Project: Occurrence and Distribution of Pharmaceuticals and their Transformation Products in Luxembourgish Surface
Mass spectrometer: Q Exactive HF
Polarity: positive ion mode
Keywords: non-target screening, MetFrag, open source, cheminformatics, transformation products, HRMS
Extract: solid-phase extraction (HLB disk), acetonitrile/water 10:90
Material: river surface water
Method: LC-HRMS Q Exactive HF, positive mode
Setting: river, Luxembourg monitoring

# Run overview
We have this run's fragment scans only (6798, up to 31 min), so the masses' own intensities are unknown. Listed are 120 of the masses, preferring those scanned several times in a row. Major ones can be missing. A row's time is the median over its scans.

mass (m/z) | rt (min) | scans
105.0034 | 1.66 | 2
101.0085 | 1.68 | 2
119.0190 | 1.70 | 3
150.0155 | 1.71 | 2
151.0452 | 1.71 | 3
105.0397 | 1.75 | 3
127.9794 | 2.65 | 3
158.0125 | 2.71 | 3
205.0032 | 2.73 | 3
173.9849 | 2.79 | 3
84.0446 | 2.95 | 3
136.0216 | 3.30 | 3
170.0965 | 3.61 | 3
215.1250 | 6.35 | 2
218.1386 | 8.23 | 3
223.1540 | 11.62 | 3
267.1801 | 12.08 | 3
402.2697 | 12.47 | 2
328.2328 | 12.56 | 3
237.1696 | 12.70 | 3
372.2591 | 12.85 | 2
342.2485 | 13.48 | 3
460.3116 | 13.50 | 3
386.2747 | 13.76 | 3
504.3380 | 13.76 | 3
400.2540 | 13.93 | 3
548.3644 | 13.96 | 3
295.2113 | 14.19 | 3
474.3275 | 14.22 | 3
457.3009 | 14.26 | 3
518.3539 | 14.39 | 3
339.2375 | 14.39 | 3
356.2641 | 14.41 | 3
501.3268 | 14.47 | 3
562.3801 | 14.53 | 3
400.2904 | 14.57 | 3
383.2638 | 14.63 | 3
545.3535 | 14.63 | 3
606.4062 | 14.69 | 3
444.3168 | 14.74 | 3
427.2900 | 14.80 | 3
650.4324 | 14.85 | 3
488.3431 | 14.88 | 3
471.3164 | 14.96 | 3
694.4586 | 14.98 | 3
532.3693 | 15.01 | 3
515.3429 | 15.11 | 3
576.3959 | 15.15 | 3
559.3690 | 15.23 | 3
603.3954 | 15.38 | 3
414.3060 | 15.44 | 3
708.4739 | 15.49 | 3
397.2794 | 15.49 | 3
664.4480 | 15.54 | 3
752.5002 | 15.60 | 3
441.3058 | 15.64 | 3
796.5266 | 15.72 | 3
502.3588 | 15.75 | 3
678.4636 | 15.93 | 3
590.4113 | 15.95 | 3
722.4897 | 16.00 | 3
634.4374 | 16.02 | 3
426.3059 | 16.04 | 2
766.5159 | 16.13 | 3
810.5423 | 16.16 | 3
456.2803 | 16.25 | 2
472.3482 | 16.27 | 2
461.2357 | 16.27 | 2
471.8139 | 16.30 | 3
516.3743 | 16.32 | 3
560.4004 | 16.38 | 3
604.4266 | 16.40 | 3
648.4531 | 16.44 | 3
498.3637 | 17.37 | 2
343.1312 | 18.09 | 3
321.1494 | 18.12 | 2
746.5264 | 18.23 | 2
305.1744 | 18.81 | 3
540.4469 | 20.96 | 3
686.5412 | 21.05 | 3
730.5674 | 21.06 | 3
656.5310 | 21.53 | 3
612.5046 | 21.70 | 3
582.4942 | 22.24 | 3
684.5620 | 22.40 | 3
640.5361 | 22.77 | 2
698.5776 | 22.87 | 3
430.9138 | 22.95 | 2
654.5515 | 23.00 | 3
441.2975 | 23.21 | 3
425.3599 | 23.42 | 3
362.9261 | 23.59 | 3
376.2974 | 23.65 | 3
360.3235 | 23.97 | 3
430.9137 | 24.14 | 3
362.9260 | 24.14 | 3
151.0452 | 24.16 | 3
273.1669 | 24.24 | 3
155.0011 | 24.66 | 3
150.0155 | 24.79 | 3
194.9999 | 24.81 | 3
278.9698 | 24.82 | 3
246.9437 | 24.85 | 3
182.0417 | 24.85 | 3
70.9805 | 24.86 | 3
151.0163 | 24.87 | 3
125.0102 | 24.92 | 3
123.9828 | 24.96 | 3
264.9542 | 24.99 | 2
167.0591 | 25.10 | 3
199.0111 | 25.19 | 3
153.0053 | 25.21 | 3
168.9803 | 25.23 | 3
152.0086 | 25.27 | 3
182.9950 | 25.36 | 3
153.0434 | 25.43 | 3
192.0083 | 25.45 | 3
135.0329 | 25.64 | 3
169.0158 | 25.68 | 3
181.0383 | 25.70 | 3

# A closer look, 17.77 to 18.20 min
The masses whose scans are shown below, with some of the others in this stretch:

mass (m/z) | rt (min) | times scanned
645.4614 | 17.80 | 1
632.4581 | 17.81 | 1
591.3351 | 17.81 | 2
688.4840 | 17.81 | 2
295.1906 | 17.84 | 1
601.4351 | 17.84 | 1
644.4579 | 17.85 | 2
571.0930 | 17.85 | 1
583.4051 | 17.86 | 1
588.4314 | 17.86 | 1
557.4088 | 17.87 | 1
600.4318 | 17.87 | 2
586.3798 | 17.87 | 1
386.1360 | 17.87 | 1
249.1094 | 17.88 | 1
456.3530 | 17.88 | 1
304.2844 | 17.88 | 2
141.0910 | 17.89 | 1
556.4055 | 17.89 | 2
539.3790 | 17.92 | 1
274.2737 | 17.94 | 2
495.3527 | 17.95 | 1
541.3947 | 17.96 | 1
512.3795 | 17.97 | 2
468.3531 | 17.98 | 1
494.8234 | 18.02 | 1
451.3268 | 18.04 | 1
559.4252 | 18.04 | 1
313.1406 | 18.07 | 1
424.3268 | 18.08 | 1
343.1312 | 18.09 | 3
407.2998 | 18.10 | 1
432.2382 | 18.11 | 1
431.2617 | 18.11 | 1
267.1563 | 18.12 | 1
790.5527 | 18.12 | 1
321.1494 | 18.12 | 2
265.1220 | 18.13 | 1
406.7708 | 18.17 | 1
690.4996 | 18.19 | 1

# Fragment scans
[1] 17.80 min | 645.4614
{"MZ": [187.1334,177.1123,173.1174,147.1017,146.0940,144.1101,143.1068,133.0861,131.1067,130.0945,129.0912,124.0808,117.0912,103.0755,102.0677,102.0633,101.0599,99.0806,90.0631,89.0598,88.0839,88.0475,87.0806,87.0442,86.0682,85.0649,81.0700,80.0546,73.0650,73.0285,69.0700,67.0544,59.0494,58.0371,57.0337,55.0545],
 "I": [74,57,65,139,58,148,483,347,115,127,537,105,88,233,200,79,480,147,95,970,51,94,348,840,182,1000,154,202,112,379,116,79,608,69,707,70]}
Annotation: C31H66NO12+; most likely C31H62O12 as [M+NH4]+. No structure assigned. What was isolated is the M+1 isotope of that ion. Estimated probability 0.92.

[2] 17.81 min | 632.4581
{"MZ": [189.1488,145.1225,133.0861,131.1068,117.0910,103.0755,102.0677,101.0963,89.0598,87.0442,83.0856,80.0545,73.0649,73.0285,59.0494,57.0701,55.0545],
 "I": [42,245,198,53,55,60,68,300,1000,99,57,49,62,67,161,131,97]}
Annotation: C30H66NO12+; most likely C30H62O12 as [M+NH4]+. No structure assigned. Estimated probability 0.78. Likely class: Organooxygen compounds.
Fragment ions: 55.0545 = C4H7+ | 57.0701 = C4H9+ | 59.0494 = C3H7O+ | 73.0285 = C3H5O2+ | 73.0649 = C4H9O+ | 83.0856 = C6H11+ | 87.0442 = C4H7O2+ | 89.0598 = C4H9O2+ | 101.0963 = C6H13O+ | 103.0755 = C5H11O2+ | 117.0910 = C6H13O2+ | 131.1068 = C7H15O2+ | 133.0861 = C6H13O3+ | 145.1225 = C8H17O2+ | 189.1488 = C10H21O3+
Ranked candidates for C30H62O12 [M+NH4]+: CCCCOCCOCCOCCOCCOCCOCCOCCOCCOCCOCCOCCOCCCC 0.48 | not listed 0.52

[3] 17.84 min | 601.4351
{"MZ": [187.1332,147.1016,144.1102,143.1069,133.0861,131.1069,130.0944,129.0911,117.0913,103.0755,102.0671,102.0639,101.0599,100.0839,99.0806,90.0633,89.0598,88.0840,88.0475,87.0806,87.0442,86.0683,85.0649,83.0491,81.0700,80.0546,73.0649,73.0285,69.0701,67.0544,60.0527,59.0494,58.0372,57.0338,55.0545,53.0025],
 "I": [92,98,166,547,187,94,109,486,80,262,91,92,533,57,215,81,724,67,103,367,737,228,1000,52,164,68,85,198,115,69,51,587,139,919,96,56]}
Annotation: C29H62NO11+; most likely C29H58O11 as [M+NH4]+. No structure assigned. What was isolated is the M+1 isotope of that ion. Estimated probability 0.90.

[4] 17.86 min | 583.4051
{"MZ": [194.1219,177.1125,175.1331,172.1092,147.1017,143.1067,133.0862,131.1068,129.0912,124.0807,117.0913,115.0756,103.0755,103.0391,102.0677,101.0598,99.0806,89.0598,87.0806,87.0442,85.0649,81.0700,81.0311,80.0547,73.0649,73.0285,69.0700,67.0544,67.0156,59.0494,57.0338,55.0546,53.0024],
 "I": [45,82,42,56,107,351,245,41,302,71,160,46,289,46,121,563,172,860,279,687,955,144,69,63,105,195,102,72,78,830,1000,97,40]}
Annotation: Tentative composition C29H59O11+. This ion alone may not settle the call. Estimated probability 0.84.
Fragment ions: 53.0024 = C3HO+ | 55.0546 = C4H7+ | 57.0338 = C3H5O+ | 59.0494 = C3H7O+ | 67.0544 = C5H7+ | 69.0700 = C5H9+ | 73.0285 = C3H5O2+ | 73.0649 = C4H9O+ | 81.0700 = C6H9+ | 85.0649 = C5H9O+ | 87.0442 = C4H7O2+ | 87.0806 = C5H11O+ | 89.0598 = C4H9O2+ | 99.0806 = C6H11O+ | 101.0598 = C5H9O2+ | 103.0391 = C4H7O3+ | 103.0755 = C5H11O2+ | 115.0756 = C6H11O2+ | 117.0913 = C6H13O2+ | 129.0912 = C7H13O2+ | 131.1068 = C7H15O2+ | 133.0862 = C6H13O3+ | 143.1067 = C8H15O2+ | 147.1017 = C7H15O3+ | 175.1331 = C9H19O3+ | 177.1125 = C8H17O4+

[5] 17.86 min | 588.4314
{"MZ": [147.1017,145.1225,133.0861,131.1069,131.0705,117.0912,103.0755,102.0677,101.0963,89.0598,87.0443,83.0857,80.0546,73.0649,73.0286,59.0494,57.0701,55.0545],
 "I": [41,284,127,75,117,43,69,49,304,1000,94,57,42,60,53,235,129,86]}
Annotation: C28H62NO11+; most likely C28H58O11 as [M+NH4]+. No structure assigned. Estimated probability 0.79. Likely class: Organooxygen compounds.
Fragment ions: 55.0545 = C4H7+ | 57.0701 = C4H9+ | 59.0494 = C3H7O+ | 73.0286 = C3H5O2+ | 73.0649 = C4H9O+ | 83.0857 = C6H11+ | 87.0443 = C4H7O2+ | 89.0598 = C4H9O2+ | 101.0963 = C6H13O+ | 103.0755 = C5H11O2+ | 117.0912 = C6H13O2+ | 131.0705 = C6H11O3+ | 131.1069 = C7H15O2+ | 133.0861 = C6H13O3+ | 145.1225 = C8H17O2+ | 147.1017 = C7H15O3+
Ranked candidates for C28H58O11 [M+NH4]+: CCCCOCCOCCOCCOCCOCCOCCOCCOCCOCCOCCOCCCC 0.22 | not listed 0.78

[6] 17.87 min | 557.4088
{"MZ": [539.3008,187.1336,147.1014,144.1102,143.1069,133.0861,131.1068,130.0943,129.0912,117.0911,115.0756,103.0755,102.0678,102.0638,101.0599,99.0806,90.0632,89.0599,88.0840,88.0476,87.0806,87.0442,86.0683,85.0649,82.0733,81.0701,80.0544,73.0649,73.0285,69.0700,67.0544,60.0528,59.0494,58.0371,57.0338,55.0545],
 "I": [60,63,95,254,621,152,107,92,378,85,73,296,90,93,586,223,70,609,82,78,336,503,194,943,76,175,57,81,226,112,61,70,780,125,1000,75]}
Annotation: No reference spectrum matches. No formula scored well. Low-mass fragments fit 129.0912 C7H13O2+, 115.0756 C6H11O2+, 103.0755 C5H11O2+, 101.0599 C5H9O2+, 99.0806 C6H11O+, 89.0599 C4H9O2+, 87.0806 C5H11O+, 87.0442 C4H7O2+, 81.0701 C6H9+, 73.0285 C3H5O2+, 69.0700 C5H9+, 67.0544 C5H7+, 59.0494 C3H7O+, 57.0338 C3H5O+, 55.0545 C4H7+. Often a marker: 89.0599 (polyethylene glycol unit); isomers are possible.

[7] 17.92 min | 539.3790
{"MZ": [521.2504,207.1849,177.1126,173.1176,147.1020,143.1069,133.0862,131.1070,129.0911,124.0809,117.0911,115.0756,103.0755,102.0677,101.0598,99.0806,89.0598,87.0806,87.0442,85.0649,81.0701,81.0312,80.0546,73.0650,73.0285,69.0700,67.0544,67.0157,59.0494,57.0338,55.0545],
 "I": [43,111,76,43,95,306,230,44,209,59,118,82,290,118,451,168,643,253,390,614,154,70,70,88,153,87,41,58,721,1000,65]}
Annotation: Tentative composition C27H55O10+. This ion alone may not settle the call. Estimated probability 0.87.
Fragment ions: 55.0545 = C4H7+ | 57.0338 = C3H5O+ | 59.0494 = C3H7O+ | 67.0544 = C5H7+ | 69.0700 = C5H9+ | 73.0285 = C3H5O2+ | 73.0650 = C4H9O+ | 81.0701 = C6H9+ | 85.0649 = C5H9O+ | 87.0442 = C4H7O2+ | 87.0806 = C5H11O+ | 89.0598 = C4H9O2+ | 99.0806 = C6H11O+ | 101.0598 = C5H9O2+ | 103.0755 = C5H11O2+ | 115.0756 = C6H11O2+ | 117.0911 = C6H13O2+ | 129.0911 = C7H13O2+ | 131.1070 = C7H15O2+ | 133.0862 = C6H13O3+ | 143.1069 = C8H15O2+ | 147.1020 = C7H15O3+ | 173.1176 = C9H17O3+ | 177.1126 = C8H17O4+

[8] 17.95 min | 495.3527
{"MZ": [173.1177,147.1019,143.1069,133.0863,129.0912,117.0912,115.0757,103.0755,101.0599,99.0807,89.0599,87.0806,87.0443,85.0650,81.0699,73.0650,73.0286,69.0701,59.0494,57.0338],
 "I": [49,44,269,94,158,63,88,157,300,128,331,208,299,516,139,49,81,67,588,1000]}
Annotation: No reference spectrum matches. Formula candidates: C25H51O9+ 0.79. If right, neutral C25H50O9, [M+H]+. Under C25H51O9+: fragments: 173.1177 C9H17O3+, 147.1019 C7H15O3+, 143.1069 C8H15O2+, 133.0863 C6H13O3+, 129.0912 C7H13O2+, 117.0912 C6H13O2+, 115.0757 C6H11O2+, 103.0755 C5H11O2+, 101.0599 C5H9O2+, 99.0807 C6H11O+, 89.0599 C4H9O2+, 87.0806 C5H11O+, 87.0443 C4H7O2+, 85.0650 C5H9O+, 81.0699 C6H9+, 73.0650 C4H9O+, 73.0286 C3H5O2+, 69.0701 C5H9+, 59.0494 C3H7O+, 57.0338 C3H5O+.

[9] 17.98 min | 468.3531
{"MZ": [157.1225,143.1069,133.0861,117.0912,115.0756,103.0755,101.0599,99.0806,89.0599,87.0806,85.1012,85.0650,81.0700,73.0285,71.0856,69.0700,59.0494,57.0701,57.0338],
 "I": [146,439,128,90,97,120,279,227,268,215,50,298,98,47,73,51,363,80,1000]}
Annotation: C23H50NO8+; most likely C23H46O8 as [M+NH4]+. No structure assigned. Estimated probability 0.72. Likely class: Organooxygen compounds. A better scan would help confirm this.
Fragment ions: 57.0338 = C3H5O+ | 57.0701 = C4H9+ | 59.0494 = C3H7O+ | 69.0700 = C5H9+ | 71.0856 = C5H11+ | 73.0285 = C3H5O2+ | 81.0700 = C6H9+ | 85.0650 = C5H9O+ | 85.1012 = C6H13+ | 87.0806 = C5H11O+ | 89.0599 = C4H9O2+ | 99.0806 = C6H11O+ | 101.0599 = C5H9O2+ | 103.0755 = C5H11O2+ | 115.0756 = C6H11O2+ | 117.0912 = C6H13O2+ | 133.0861 = C6H13O3+ | 143.1069 = C8H15O2+ | 157.1225 = C9H17O2+

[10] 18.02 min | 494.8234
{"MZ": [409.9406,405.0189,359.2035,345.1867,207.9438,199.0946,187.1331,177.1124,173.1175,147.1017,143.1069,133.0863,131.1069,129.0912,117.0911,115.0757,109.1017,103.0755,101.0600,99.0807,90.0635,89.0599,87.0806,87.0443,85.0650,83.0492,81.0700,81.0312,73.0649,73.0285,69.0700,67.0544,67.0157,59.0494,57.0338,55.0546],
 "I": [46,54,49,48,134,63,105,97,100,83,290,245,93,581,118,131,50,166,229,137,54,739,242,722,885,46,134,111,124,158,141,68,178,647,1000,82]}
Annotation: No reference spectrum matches. No formula scored well. Low-mass fragments fit 133.0863 C6H13O3+, 131.1069 C7H15O2+, 115.0757 C6H11O2+, 101.0600 C5H9O2+, 99.0807 C6H11O+, 89.0599 C4H9O2+, 87.0806 C5H11O+, 87.0443 C4H7O2+, 85.0650 C5H9O+, 81.0700 C6H9+, 73.0649 C4H9O+, 73.0285 C3H5O2+, 69.0700 C5H9+, 67.0544 C5H7+, 59.0494 C3H7O+, 57.0338 C3H5O+, 55.0546 C4H7+. Often a marker: 133.0863 (polyethylene glycol unit), 89.0599 (polyethylene glycol unit); isomers are possible.

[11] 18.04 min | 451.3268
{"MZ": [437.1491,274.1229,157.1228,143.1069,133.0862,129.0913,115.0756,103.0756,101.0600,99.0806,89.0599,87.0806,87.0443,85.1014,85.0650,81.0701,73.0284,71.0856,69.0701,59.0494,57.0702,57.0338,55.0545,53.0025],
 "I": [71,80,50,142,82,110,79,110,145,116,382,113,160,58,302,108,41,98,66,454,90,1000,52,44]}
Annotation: Appears at about the same time as scan 9, and together they fit one molecule, C23H46O8, as [M+NH4]+ there and [M+H]+ here. So this ion is probably C23H47O8+.
Fragment ions: 53.0025 = C3HO+ | 55.0545 = C4H7+ | 57.0338 = C3H5O+ | 57.0702 = C4H9+ | 59.0494 = C3H7O+ | 69.0701 = C5H9+ | 71.0856 = C5H11+ | 73.0284 = C3H5O2+ | 81.0701 = C6H9+ | 85.0650 = C5H9O+ | 85.1014 = C6H13+ | 87.0443 = C4H7O2+ | 87.0806 = C5H11O+ | 89.0599 = C4H9O2+ | 99.0806 = C6H11O+ | 101.0600 = C5H9O2+ | 103.0756 = C5H11O2+ | 115.0756 = C6H11O2+ | 129.0913 = C7H13O2+ | 133.0862 = C6H13O3+ | 143.1069 = C8H15O2+ | 157.1228 = C9H17O2+
Ranked candidates for C23H46O8 [M+H]+: C=COC(C)COC(C)COC(C)COC(C)COC(C)COC(C)COC(C)CO 0.14 | CCC(C)C(=O)OC(C)COC(C)COC(C)COC(C)COC(C)COC(C)CO 0.09 | CCC(C)C(=O)OCC(C)OCC(C)OCC(C)OCC(C)OCC(C)OCC(C)O 0.06 | CC(O)COC(C)COC(C)COC(C)COC(C)COC(C)COCC1CCCO1 0.05 | not listed 0.66

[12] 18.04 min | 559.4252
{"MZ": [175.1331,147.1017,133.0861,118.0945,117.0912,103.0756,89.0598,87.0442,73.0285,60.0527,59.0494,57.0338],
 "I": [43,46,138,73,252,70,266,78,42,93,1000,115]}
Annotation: Likely PPG (9), CC(O)COC(C)COC(C)COC(C)COC(C)COC(C)COC(C)COC(C)COC(C)CO (C27H56O10, [M+NH4]+). Estimated probability 0.85. Likely class: Organooxygen compounds. What was isolated is the M+1 isotope of that ion.

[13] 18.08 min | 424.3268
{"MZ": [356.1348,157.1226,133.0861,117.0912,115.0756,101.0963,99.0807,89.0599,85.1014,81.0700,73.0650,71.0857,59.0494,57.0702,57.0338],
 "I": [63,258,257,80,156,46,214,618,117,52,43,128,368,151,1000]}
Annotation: Tentatively C=CCOCC(C)OCC(C)OCC(C)OCC(C)OCC(C)OCC(C)O (C21H42O7, [M+NH4]+). Estimated probability 0.55. Likely class: Organooxygen compounds.
Fragment ions: 57.0338 = C3H5O+ | 57.0702 = C4H9+ | 59.0494 = C3H7O+ | 71.0857 = C5H11+ | 73.0650 = C4H9O+ | 81.0700 = C6H9+ | 85.1014 = C6H13+ | 89.0599 = C4H9O2+ | 99.0807 = C6H11O+ | 101.0963 = C6H13O+ | 115.0756 = C6H11O2+ | 117.0912 = C6H13O2+ | 133.0861 = C6H13O3+ | 157.1226 = C9H17O2+
Ranked candidates for C21H42O7 [M+NH4]+: C=CCOCC(C)OCC(C)OCC(C)OCC(C)OCC(C)OCC(C)O 0.55 | C=CCOC(C)COC(C)COC(C)COC(C)COC(C)COC(C)CO (in silico) 0.03 | not listed 0.42

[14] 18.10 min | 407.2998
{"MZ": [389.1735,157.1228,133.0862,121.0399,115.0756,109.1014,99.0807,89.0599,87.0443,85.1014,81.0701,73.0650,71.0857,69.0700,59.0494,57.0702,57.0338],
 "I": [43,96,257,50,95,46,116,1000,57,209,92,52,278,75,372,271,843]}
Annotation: Comes out with scan 13, and together they fit one molecule, C21H42O7, as [M+NH4]+ there and [M+H]+ here. So this ion is probably C21H43O7+.
Fragment ions: 57.0338 = C3H5O+ | 57.0702 = C4H9+ | 59.0494 = C3H7O+ | 69.0700 = C5H9+ | 71.0857 = C5H11+ | 73.0650 = C4H9O+ | 81.0701 = C6H9+ | 85.1014 = C6H13+ | 87.0443 = C4H7O2+ | 89.0599 = C4H9O2+ | 99.0807 = C6H11O+ | 109.1014 = C8H13+ | 115.0756 = C6H11O2+ | 133.0862 = C6H13O3+ | 157.1228 = C9H17O2+
Ranked candidates for C21H42O7 [M+H]+: C=CCOCC(C)OCC(C)OCC(C)OCC(C)OCC(C)OCC(C)O 0.44 | not listed 0.56

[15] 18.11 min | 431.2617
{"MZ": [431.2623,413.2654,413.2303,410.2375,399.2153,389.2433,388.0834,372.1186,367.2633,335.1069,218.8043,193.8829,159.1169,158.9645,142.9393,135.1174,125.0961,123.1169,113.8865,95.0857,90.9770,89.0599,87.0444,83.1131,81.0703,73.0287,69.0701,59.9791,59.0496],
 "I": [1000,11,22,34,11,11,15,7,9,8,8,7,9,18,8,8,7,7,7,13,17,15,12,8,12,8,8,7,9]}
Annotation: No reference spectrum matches. No formula scored well. Low-mass fragments fit 159.1169 C12H15+, 135.1174 C10H15+, 123.1169 C9H15+, 95.0857 C7H11+, 89.0599 C4H9O2+, 87.0444 C4H7O2+, 81.0703 C6H9+, 73.0287 C3H5O2+, 69.0701 C5H9+, 59.0496 C3H7O+. Often a marker: 89.0599 (polyethylene glycol unit); isomers are possible.

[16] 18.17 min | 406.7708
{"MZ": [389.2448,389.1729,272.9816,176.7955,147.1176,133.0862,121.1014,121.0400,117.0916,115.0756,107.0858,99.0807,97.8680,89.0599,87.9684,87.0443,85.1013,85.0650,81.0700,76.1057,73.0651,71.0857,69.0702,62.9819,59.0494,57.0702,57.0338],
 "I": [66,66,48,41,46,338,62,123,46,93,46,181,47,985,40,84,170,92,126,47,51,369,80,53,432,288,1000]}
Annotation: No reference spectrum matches. No formula scored well. Low-mass fragments fit 133.0862 C6H13O3+, 121.1014 C9H13+, 115.0756 C6H11O2+, 99.0807 C6H11O+, 89.0599 C4H9O2+, 87.0443 C4H7O2+, 85.1013 C6H13+, 85.0650 C5H9O+, 81.0700 C6H9+, 73.0651 C4H9O+, 71.0857 C5H11+, 69.0702 C5H9+, 59.0494 C3H7O+, 57.0702 C4H9+, 57.0338 C3H5O+. Often a marker: 133.0862 (polyethylene glycol unit), 89.0599 (polyethylene glycol unit); isomers are possible.

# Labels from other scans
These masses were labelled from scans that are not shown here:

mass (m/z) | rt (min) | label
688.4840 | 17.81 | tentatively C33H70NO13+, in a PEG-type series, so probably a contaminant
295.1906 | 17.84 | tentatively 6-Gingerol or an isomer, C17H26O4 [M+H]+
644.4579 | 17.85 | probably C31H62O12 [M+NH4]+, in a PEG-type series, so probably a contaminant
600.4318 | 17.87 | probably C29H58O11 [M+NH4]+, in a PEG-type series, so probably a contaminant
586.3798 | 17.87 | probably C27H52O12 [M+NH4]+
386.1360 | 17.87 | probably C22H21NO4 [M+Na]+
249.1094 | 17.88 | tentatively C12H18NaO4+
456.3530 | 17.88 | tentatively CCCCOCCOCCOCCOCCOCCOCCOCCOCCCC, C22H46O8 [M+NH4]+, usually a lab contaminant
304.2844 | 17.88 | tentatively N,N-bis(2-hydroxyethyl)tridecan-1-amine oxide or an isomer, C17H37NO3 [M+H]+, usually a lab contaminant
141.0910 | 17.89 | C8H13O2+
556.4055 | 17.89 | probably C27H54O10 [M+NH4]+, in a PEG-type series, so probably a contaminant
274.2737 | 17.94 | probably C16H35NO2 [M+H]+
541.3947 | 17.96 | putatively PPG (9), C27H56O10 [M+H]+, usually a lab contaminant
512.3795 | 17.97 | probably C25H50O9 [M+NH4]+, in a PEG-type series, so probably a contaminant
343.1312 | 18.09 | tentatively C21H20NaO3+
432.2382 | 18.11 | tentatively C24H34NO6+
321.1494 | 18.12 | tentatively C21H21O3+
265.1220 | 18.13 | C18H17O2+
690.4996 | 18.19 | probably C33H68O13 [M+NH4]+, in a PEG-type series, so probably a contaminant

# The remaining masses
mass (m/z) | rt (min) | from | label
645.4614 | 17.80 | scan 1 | perhaps an isotope peak of C31H66NO12+
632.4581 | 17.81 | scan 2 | probably C30H62O12 [M+NH4]+, in a PEG-type series, so probably a contaminant
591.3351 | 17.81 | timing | probably [M+Na]+ of the molecule that gives 586.3798 (C27H52O12)
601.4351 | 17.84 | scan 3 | perhaps an isotope peak of C29H62NO11+
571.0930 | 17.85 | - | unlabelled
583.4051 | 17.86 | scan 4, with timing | probably [M+H]+ of the molecule that gives 600.4318 (C29H58O11), in a PEG-type series, so probably a contaminant
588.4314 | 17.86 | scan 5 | probably C28H58O11 [M+NH4]+, in a PEG-type series, so probably a contaminant
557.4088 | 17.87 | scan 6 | unlabelled
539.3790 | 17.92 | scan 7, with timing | probably [M+H]+ of the molecule that gives 556.4055 (C27H54O10), in a PEG-type series, so probably a contaminant
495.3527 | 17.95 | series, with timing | probably [M+H]+ of the molecule that gives 512.3795 (C25H50O9), in a PEG-type series, so probably a contaminant
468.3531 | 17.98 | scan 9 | probably C23H46O8 [M+NH4]+, in a PEG-type series, so probably a contaminant
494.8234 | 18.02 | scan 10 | unlabelled
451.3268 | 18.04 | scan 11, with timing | probably [M+H]+ of the molecule that gives 468.3531 (C23H46O8), in a PEG-type series, so probably a contaminant
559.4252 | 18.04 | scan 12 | perhaps an isotope peak of C27H60NO10+
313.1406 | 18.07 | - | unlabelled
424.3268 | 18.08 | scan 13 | tentatively C=CCOCC(C)OCC(C)OCC(C)OCC(C)OCC(C)OCC(C)O, C21H42O7 [M+NH4]+, usually a lab contaminant
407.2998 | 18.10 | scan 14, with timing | probably [M+H]+ of the molecule that gives 424.3268 (tentatively C=CCOCC(C)OCC(C)OCC(C)OCC(C)OCC(C)OCC(C)O), usually a lab contaminant
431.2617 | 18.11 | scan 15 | unlabelled
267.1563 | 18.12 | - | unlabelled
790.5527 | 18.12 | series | probably a PEG-type polymer or detergent, in a series 44.026 Da apart in neutral mass
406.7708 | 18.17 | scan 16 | unlabelled

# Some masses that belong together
- At 17.87 min, 2 masses probably come from one molecule, C29H58O11, in a PEG-type series, so probably a contaminant: 600.4318 [M+NH4]+ and 583.4051 [M+H]+.
- At 17.87 min, 2 masses probably come from one molecule, C27H52O12: 586.3798 [M+NH4]+ and 591.3351 [M+Na]+.
- At 17.89 min, 2 masses probably come from one molecule, C27H54O10, in a PEG-type series, so probably a contaminant: 556.4055 [M+NH4]+ and 539.3790 [M+H]+.
- At 17.97 min, 2 masses probably come from one molecule, C25H50O9, in a PEG-type series, so probably a contaminant: 512.3795 [M+NH4]+ and 495.3527 [M+H]+.
- At 17.98 min, 2 masses probably come from one molecule, C23H46O8, in a PEG-type series, so probably a contaminant: 468.3531 [M+NH4]+ and 451.3268 [M+H]+.
- At 18.08 min, 2 masses probably come from one molecule, tentatively C=CCOCC(C)OCC(C)OCC(C)OCC(C)OCC(C)OCC(C)O (C21H42O7), usually a lab contaminant: 424.3268 [M+NH4]+ and 407.2998 [M+H]+.